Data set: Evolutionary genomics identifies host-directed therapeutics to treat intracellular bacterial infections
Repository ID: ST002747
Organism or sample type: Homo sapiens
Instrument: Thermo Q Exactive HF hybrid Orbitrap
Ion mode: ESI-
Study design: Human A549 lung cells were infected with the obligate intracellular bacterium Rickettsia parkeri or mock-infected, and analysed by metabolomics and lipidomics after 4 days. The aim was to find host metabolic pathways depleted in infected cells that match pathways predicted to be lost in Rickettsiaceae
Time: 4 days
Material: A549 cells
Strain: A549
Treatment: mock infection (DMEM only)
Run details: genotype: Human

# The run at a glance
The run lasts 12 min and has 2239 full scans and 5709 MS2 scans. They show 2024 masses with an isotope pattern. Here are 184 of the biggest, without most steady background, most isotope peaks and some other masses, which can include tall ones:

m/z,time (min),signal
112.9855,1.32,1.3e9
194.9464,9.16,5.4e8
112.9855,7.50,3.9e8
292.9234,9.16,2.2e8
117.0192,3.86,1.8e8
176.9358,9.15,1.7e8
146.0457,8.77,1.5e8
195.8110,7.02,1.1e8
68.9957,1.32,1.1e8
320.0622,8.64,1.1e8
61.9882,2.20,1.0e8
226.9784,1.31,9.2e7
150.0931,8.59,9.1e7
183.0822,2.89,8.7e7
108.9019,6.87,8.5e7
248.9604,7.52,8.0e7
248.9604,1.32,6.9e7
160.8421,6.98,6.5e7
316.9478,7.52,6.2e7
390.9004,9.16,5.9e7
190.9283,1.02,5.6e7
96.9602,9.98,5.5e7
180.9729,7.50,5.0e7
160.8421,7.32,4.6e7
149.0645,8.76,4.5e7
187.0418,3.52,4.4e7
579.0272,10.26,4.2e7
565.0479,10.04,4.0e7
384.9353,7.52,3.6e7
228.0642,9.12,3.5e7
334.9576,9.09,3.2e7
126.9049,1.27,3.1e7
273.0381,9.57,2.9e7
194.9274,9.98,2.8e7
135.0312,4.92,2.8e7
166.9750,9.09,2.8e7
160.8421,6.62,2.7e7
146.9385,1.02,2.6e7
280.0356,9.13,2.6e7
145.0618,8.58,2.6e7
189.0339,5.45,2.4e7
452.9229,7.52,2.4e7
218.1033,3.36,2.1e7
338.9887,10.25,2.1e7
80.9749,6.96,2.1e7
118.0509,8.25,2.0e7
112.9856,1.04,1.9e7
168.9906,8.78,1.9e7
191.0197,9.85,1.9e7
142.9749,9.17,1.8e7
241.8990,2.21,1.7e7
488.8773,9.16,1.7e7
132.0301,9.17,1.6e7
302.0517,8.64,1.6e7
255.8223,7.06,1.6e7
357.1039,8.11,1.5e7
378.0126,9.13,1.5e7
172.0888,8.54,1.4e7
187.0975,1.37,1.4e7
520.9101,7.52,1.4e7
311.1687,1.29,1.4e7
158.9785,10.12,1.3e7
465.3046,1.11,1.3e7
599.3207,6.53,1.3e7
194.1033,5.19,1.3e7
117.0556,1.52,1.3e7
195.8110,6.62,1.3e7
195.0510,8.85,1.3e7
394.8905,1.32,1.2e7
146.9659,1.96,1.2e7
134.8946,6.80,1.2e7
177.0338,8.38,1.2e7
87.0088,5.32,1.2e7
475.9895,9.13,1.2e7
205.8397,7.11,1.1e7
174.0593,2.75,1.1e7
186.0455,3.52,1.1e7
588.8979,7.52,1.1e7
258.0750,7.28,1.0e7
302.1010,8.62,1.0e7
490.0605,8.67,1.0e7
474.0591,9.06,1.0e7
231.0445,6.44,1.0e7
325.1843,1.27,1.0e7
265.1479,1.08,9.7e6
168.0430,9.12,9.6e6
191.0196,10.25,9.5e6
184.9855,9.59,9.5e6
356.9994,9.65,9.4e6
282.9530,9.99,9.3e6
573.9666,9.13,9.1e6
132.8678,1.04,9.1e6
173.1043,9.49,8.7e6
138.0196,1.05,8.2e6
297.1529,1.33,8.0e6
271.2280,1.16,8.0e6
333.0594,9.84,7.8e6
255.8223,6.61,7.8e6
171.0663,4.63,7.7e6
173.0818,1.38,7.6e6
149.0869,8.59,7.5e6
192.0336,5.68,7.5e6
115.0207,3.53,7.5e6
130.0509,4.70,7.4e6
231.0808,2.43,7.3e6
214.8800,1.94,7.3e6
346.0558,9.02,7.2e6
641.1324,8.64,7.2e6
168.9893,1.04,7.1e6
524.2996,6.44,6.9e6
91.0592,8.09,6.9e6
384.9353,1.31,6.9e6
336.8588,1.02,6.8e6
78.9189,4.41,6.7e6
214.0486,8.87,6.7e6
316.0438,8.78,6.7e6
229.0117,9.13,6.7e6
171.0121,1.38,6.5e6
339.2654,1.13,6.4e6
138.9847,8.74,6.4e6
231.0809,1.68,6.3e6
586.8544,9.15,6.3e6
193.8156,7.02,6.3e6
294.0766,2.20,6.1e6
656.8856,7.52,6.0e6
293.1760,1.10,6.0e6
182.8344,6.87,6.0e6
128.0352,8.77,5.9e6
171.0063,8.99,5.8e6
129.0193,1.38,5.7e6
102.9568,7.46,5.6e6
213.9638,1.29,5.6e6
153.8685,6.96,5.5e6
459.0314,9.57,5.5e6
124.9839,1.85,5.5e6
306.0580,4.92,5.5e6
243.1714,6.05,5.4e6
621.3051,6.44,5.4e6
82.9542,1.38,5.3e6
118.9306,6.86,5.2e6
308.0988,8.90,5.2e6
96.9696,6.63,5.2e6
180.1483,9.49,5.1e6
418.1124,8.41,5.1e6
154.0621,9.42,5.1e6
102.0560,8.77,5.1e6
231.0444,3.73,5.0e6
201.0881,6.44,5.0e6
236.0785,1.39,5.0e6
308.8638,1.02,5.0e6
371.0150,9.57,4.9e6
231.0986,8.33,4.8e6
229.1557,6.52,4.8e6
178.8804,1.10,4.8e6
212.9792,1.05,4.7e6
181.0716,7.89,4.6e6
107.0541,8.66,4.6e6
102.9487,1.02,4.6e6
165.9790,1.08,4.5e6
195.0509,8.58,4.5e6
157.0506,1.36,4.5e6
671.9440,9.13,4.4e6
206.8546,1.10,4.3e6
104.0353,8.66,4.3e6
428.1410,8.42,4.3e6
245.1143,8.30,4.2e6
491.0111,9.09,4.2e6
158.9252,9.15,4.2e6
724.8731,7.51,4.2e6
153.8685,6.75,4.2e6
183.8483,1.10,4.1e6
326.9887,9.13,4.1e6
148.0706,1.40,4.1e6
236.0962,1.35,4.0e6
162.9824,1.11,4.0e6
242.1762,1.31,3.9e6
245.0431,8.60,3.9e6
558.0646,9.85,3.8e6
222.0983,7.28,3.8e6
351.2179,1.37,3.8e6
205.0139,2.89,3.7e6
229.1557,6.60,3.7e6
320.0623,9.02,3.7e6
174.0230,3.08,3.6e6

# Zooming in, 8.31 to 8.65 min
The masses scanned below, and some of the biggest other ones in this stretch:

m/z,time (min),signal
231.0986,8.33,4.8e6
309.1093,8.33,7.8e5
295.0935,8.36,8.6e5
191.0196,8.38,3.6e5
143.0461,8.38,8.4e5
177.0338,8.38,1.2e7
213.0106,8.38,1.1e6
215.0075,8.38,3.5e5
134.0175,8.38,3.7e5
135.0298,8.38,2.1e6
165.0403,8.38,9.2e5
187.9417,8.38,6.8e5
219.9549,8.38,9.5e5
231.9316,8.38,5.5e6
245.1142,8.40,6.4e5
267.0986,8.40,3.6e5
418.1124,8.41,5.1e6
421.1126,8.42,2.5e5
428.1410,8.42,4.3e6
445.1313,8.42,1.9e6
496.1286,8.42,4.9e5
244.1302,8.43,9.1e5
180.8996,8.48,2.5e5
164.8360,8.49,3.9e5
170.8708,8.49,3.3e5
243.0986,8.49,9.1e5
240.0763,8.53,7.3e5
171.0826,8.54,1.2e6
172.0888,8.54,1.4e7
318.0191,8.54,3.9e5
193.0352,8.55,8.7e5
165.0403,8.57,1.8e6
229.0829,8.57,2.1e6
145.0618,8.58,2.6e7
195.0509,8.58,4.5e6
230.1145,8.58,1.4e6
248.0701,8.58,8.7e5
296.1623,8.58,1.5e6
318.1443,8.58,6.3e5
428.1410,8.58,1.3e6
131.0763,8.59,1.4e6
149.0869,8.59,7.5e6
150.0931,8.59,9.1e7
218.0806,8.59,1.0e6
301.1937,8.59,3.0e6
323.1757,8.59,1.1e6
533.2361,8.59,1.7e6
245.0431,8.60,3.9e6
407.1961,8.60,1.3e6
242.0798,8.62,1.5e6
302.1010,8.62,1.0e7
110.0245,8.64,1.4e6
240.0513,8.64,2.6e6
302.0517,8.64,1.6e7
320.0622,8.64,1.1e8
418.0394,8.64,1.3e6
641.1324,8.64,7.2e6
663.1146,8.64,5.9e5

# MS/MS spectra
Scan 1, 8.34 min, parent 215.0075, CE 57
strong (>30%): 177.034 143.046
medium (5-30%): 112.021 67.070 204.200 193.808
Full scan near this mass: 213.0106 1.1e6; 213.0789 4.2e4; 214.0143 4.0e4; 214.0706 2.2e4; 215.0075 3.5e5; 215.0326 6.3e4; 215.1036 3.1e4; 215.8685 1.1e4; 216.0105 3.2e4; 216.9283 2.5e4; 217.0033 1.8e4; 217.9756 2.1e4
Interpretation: Ion formula C5H10ClN2O3S-; adduct and structure open. Estimated probability 0.90. Likely class: Carboxylic acids and derivatives. The selected precursor is its M+2 isotope peak.

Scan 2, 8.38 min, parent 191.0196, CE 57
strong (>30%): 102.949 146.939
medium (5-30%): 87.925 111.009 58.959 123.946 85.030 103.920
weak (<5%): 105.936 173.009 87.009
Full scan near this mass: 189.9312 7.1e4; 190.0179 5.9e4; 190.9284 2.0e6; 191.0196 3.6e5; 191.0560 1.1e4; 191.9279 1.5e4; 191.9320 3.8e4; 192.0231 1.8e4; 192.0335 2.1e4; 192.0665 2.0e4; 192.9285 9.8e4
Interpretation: Ion formula C6H7O7-; adduct and structure open. Much of the strong signal is not assigned to this ion. The spectrum may be mixed.

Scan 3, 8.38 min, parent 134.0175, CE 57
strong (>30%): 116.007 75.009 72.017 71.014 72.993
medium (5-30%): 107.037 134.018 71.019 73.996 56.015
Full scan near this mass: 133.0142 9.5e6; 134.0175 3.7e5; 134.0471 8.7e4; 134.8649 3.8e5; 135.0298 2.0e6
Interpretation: Ion formula C4H5O5-; adduct and structure open. The selected precursor is its M+1 isotope peak.

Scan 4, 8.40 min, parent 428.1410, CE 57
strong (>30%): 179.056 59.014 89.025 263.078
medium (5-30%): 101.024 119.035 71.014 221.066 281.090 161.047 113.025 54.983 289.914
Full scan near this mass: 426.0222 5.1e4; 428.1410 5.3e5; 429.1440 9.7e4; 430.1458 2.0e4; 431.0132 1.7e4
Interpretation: Level 2: Gal.beta.1-4GlcNAc | C14H25NO11 | [M+HCOO]- | CC(=O)NC1C(O)OC(CO)C(OC2OC(CO)C(O)C(O)C2O)C1O Isomers are not excluded. (Organooxygen compounds).
Peak formulas, by exact mass:
263.078 C10H15O8-
221.066 C8H13O7-
179.056 C6H11O6-
119.035 C4H7O4-
113.025 C5H5O3-
101.024 C4H5O3-
89.025 C3H5O3-
71.014 C3H3O2-
59.014 C2H3O2-

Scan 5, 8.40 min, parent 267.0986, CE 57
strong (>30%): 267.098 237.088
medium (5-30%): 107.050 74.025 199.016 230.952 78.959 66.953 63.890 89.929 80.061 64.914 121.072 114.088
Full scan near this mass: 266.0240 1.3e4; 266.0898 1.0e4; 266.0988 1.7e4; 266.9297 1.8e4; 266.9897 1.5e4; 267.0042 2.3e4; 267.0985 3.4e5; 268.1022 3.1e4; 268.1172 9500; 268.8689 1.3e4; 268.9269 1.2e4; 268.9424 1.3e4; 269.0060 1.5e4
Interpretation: Ion formula probably C12H15N2O5-. Estimated probability 0.73.
Peak formulas, by exact mass:
267.098 C12H15N2O5- (precursor)
237.088 C11H13N2O4- loss of CH2O
107.050 C7H7O-
74.025 C2H4NO2-
Structure candidates for C12H16N2O5 [M-H]-, most likely first:
Tyrosyl-Serine, NC(Cc1ccc(O)cc1)C(=O)NC(CO)C(=O)O: 0.31
NC(c1ccccc1)C(O)C(=O)NC(CO)C(=O)O: 0.12
other: 0.57

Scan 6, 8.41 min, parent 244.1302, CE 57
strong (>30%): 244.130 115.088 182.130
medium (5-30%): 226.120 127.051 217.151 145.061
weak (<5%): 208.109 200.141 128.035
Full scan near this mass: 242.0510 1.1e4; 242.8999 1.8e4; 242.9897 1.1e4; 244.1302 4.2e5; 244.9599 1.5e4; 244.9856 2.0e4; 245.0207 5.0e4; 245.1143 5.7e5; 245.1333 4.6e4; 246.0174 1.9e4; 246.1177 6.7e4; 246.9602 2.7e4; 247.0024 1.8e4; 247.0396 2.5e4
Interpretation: [M-H]- of C10H19N3O4; a weak lead is H-Val-Gln-OH, CC(C)C(N)C(=O)NC(CCC(N)=O)C(=O)O or something close to it. Estimated probability 0.68. Likely class: Carboxylic acids and derivatives.
Peak formulas, by exact mass:
244.130 C10H18N3O4- (precursor)
226.120 C10H16N3O3- loss of H2O
208.109 C10H14N3O2- loss of 2 H2O
200.141 C9H18N3O2- loss of CO2
182.130 C9H16N3O- loss of CH2O3
145.061 C5H9N2O3- loss of C5H9NO
128.035 C5H6NO3-
127.051 C5H7N2O2-
115.088 C5H11N2O-

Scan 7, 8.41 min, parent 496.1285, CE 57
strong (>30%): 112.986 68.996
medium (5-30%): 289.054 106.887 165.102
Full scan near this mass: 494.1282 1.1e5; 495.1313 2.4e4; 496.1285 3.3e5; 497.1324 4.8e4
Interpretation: Elutes with scan 4, and the two masses fit one molecule, C14H25NO11, as [M+HCOO]- there and [M+HCOO+HCOONa]- here. That would make the ion C16H27NNaO15-.
Peak formulas, by exact mass:
289.054 C9H14NaO9-
112.986 C2H2NaO4-
68.996 CH2NaO2-

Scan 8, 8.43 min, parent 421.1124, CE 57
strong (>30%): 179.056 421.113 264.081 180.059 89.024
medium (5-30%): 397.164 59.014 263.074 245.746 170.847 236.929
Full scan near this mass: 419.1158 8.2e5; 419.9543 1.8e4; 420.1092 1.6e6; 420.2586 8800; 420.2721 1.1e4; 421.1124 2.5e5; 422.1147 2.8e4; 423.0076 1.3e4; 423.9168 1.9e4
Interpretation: No formula scored well. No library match.

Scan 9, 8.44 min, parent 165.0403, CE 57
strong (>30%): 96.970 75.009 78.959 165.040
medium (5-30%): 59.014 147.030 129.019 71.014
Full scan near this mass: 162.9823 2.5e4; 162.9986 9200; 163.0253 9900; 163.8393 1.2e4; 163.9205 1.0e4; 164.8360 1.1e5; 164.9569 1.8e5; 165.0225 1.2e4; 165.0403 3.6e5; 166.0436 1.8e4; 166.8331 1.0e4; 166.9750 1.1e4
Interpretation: Ion formula C5H9O6-; adduct and structure open.

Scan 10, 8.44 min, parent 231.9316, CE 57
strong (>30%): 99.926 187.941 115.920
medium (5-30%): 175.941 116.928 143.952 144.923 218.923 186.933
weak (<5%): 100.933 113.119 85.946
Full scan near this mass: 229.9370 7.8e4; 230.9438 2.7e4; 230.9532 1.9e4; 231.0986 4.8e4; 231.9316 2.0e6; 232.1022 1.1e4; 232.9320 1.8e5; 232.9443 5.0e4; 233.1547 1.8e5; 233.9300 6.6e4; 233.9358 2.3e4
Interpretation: Reads as inorganic or metal-containing ion. Estimated probability 0.80.

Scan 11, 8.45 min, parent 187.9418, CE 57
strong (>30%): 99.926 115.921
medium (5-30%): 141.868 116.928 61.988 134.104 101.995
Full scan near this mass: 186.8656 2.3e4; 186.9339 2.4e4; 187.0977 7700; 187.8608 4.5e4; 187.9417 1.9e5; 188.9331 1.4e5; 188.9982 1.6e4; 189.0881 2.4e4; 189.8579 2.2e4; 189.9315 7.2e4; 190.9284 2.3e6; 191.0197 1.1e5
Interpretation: Reads as inorganic or metal-containing ion. Estimated probability 0.80.

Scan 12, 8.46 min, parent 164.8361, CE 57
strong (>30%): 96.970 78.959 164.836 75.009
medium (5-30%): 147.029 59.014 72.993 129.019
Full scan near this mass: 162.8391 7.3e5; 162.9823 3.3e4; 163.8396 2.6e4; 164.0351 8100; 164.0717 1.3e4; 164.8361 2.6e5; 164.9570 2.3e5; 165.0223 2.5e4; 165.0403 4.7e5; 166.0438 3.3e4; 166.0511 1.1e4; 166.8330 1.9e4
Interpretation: No formula scored well. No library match. The spectrum may be mixed.

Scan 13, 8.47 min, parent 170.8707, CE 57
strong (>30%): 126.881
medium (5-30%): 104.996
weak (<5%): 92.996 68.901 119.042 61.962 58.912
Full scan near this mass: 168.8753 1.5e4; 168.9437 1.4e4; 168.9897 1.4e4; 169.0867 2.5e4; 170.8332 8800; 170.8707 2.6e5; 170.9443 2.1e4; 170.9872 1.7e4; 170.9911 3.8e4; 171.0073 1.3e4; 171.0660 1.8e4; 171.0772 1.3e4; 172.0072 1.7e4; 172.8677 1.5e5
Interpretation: Reads as inorganic or metal-containing ion. Estimated probability 0.80.

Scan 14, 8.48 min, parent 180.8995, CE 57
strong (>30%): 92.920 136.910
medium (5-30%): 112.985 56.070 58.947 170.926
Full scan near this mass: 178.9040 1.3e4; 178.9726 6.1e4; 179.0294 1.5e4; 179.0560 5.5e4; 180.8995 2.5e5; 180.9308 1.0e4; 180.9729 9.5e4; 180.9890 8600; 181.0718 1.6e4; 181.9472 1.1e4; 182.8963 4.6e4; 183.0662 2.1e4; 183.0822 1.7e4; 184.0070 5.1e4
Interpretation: Reads as inorganic or metal-containing ion. Estimated probability 0.80.

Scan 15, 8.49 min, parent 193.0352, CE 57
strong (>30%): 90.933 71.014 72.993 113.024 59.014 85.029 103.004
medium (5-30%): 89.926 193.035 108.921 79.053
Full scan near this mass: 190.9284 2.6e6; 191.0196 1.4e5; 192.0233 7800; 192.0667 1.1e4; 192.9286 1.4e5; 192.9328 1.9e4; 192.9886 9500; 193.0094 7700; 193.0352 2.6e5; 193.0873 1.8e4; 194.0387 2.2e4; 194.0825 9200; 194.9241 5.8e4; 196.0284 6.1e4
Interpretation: [M-H]- of C6H10O7; a weak lead is 2,3,4,5-tetrahydroxy-6-oxohexanoic acid, O=CC(O)C(O)C(O)C(O)C(=O)O or something close to it. Estimated probability 0.69. Likely class: Organooxygen compounds.
Peak formulas, by exact mass:
193.035 C6H9O7- (precursor)
113.024 C5H5O3- loss of CH4O4
103.004 C3H3O4- loss of C3H6O3
85.029 C4H5O2-
72.993 C2HO3-
71.014 C3H3O2-
59.014 C2H3O2-

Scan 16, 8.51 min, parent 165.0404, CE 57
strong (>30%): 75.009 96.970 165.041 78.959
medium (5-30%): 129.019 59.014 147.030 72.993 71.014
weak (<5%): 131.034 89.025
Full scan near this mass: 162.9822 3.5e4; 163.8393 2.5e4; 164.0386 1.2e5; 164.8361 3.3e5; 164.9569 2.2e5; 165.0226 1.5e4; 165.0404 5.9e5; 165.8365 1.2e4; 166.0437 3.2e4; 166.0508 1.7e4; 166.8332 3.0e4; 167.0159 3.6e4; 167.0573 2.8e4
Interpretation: [M-H]- of C5H10O6, probably Xylonic acid, O=C(O)C(O)C(O)C(O)CO. Estimated probability 0.80. Likely class: Organooxygen compounds.
Peak formulas, by exact mass:
165.041 C5H9O6- (precursor)
147.030 C5H7O5- loss of H2O
129.019 C5H5O4- loss of 2 H2O
75.009 C2H3O3- loss of C3H6O3
72.993 C2HO3- loss of C3H8O3
71.014 C3H3O2- loss of C2H6O4
59.014 C2H3O2- acetate or sugar cross-ring ion
Structure candidates for C5H10O6 [M-H]-, most likely first:
Xylonic acid, O=C(O)C(O)C(O)C(O)CO: 0.80
other: 0.20

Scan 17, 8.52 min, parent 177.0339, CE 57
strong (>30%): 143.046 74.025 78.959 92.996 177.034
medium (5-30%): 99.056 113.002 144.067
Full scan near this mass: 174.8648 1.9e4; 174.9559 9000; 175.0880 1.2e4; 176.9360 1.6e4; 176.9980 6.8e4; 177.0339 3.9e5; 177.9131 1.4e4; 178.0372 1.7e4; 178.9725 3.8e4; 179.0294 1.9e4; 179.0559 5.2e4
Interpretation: Likely Cys-gly, NC(CS)C(=O)NCC(=O)O or a close isomer (C5H10N2O3S, [M-H]-). Estimated probability 0.87. Likely class: Carboxylic acids and derivatives.
Peak formulas, by exact mass:
177.034 C5H9N2O3S- (precursor)
143.046 C5H7N2O3- loss of H2S
99.056 C4H7N2O- loss of CH2O2S
74.025 C2H4NO2-

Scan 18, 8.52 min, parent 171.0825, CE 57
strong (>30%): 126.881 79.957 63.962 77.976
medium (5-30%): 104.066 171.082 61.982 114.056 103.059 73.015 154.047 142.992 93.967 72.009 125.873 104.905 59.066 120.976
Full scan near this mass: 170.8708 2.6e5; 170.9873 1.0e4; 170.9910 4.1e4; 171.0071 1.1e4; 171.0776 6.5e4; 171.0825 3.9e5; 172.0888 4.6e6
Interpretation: No formula scored well. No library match. The spectrum may be mixed.

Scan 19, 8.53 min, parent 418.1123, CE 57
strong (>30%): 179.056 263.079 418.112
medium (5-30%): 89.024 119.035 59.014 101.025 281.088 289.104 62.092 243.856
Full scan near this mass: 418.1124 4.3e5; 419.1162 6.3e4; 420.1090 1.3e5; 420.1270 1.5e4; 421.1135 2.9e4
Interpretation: Appears at about the same time as scan 4, and together they fit one molecule, C14H25NO11, as [M+HCOO]- there and [M+Cl]- here. [M+Cl]- of C14H25NO11; a weak lead is Gal.beta.1-4GlcNAc, CC(=O)NC1C(O)OC(CO)C(OC2OC(CO)C(O)C(O)C2O)C1O or something close to it. Estimated probability 0.53. Likely class: Organooxygen compounds.
Peak formulas, by exact mass:
418.112 C14H25ClNO11- (precursor)
281.088 C10H17O9-
179.056 C6H11O6-
119.035 C4H7O4-
101.025 C4H5O3-
89.024 C3H5O3-
59.014 C2H3O2-

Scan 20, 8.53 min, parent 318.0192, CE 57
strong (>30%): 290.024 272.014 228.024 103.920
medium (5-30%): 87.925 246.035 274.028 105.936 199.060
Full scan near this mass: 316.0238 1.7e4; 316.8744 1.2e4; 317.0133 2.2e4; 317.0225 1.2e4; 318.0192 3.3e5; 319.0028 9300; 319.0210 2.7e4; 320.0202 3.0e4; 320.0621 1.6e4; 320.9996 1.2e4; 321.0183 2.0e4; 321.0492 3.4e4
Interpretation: Mass differences fit CO to 290.024, CO2 to 274.028, CH2O2 to 272.014. Candidate ion formulas, none certain: C13H8N3O5S-, score 0.87. Under C13H8N3O5S-: assigned product ions: 290.024 C12H8N3O4S-, 274.028 C12H8N3O3S-, 228.024 C11H6N3OS-. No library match.

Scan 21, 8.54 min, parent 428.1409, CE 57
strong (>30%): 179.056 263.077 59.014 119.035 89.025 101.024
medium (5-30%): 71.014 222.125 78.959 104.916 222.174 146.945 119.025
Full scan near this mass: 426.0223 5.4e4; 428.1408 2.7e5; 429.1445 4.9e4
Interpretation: [M+HCOO]- of C14H25NO11; a weak lead is Gal.beta.1-4GlcNAc, CC(=O)NC1C(O)OC(CO)C(OC2OC(CO)C(O)C(O)C2O)C1O or something close to it. Estimated probability 0.54. Likely class: Organooxygen compounds.
Peak formulas, by exact mass:
263.077 C10H15O8-
179.056 C6H11O6-
119.035 C4H7O4-
101.024 C4H5O3-
89.025 C3H5O3-
71.014 C3H3O2-
59.014 C2H3O2-

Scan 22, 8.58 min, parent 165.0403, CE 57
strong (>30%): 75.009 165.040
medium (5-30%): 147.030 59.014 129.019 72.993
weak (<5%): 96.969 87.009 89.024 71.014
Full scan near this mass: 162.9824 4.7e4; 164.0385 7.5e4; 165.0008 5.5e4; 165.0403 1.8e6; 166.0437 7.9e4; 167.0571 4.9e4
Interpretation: [M-H]- of C5H10O6, probably Xylonic acid, O=C(O)C(O)C(O)C(O)CO. Estimated probability 0.77. Likely class: Organooxygen compounds.
Peak formulas, by exact mass:
165.040 C5H9O6- (precursor)
147.030 C5H7O5- loss of H2O
129.019 C5H5O4- loss of 2 H2O
87.009 C3H3O3- loss of C2H6O3
75.009 C2H3O3- loss of C3H6O3
72.993 C2HO3- loss of C3H8O3
59.014 C2H3O2- acetate or sugar cross-ring ion
Structure candidates for C5H10O6 [M-H]-, most likely first:
Xylonic acid, O=C(O)C(O)C(O)C(O)CO: 0.77
other: 0.23

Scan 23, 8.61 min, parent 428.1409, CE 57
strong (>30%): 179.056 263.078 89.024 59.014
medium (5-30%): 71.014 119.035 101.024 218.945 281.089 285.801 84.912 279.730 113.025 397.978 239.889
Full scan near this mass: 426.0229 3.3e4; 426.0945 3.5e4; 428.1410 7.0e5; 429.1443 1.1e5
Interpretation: [M+HCOO]- of C14H25NO11; a weak lead is Gal.beta.1-4GlcNAc, CC(=O)NC1C(O)OC(CO)C(OC2OC(CO)C(O)C(O)C2O)C1O or something close to it. Estimated probability 0.55. Likely class: Organooxygen compounds.
Peak formulas, by exact mass:
281.089 C13H15NO6-•
179.056 C6H11O6-
119.035 C4H7O4-
113.025 C5H5O3-
101.024 C4H5O3-
89.024 C3H5O3-
71.014 C3H3O2-
59.014 C2H3O2-

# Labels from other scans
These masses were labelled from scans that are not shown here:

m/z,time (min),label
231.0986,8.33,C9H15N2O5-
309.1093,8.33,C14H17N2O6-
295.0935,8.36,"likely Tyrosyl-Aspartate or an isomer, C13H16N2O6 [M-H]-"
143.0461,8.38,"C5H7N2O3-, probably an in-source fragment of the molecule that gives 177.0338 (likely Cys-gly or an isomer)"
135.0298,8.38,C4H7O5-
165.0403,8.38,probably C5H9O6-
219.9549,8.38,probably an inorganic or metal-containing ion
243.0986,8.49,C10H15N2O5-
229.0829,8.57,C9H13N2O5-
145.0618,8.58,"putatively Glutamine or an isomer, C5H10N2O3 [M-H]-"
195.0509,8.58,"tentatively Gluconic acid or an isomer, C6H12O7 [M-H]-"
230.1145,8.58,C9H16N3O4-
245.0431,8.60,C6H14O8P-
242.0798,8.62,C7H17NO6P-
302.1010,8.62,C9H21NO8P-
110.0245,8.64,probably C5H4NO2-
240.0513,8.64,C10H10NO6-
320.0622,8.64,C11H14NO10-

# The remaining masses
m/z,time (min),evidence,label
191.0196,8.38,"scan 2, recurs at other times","probably C6H7O7- (the spectrum may be mixed) (perhaps background, or a peak's tail)"
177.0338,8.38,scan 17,"likely Cys-gly or an isomer, C5H10N2O3S [M-H]-"
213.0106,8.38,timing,probably [M+Cl]- of the molecule that gives 177.0338 (likely Cys-gly or an isomer)
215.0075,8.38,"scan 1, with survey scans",probably an isotope peak of 213.0106
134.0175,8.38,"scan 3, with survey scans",probably an isotope peak of 133.0142
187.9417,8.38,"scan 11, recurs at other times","probably an inorganic or metal-containing ion (perhaps background, or a peak's tail)"
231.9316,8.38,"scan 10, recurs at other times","probably an inorganic or metal-containing ion (perhaps background, or a peak's tail)"
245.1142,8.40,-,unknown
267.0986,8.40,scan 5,tentatively C12H15N2O5-
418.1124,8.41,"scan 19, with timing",probably [M+Cl]- of the molecule that gives 428.1410 (putatively Gal.beta.1-4GlcNAc or an isomer)
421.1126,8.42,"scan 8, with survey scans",probably an isotope peak of 418.1124
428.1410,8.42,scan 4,"putatively Gal.beta.1-4GlcNAc or an isomer, C14H25NO11 [M+HCOO]-"
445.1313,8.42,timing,probably [M+NO3]- of the molecule that gives 428.1410 (putatively Gal.beta.1-4GlcNAc or an isomer)
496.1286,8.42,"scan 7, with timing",probably [M+HCOO+HCOONa]- of the molecule that gives 428.1410 (putatively Gal.beta.1-4GlcNAc or an isomer)
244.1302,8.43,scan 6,"tentatively H-Val-Gln-OH or an isomer, C10H19N3O4 [M-H]-"
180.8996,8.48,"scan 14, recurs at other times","probably an inorganic or metal-containing ion (perhaps background, or a peak's tail)"
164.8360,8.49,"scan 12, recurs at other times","unknown (perhaps background, or a peak's tail)"
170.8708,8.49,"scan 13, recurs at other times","probably an inorganic or metal-containing ion (perhaps background, or a peak's tail)"
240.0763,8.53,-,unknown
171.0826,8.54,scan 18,unknown
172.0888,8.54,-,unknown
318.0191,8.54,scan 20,unknown
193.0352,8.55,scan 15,"tentatively 2,3,4,5-tetrahydroxy-6-oxohexanoic acid or an isomer, C6H10O7 [M-H]-"
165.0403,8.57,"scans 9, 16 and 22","likely Xylonic acid, C5H10O6 [M-H]-"
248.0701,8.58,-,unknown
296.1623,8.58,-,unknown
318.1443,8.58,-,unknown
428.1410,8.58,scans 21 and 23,"tentatively Gal.beta.1-4GlcNAc or an isomer, C14H25NO11 [M+HCOO]-"
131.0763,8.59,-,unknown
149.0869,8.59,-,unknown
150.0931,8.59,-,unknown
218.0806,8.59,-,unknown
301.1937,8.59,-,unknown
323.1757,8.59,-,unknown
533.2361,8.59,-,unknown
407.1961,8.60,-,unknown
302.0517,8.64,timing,probably [M-H-H2O]- of the molecule that gives 320.0622 (C11H15NO10)
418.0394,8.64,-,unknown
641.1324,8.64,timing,probably [2M-H]- of the molecule that gives 320.0622 (C11H15NO10)
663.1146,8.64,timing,probably [2M+Na-2H]- of the molecule that gives 320.0622 (C11H15NO10)

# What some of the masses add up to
- At 8.38 min, 3 masses probably come from one molecule, likely Cys-gly or an isomer (C5H10N2O3S): 177.0338 [M-H]-, 213.0106 [M+Cl]- and 143.0461 fragment.
- At 8.42 min, 4 masses probably come from one molecule, putatively Gal.beta.1-4GlcNAc or an isomer (C14H25NO11): 428.1410 [M+HCOO]-, 418.1124 [M+Cl]-, 445.1313 [M+NO3]- and 496.1286 [M+HCOO+HCOONa]-.
- At 8.64 min, 4 masses probably come from one molecule, C11H15NO10: 320.0622 [M-H]-, 302.0517 [M-H-H2O]-, 641.1324 [2M-H]- and 663.1146 [2M+Na-2H]-.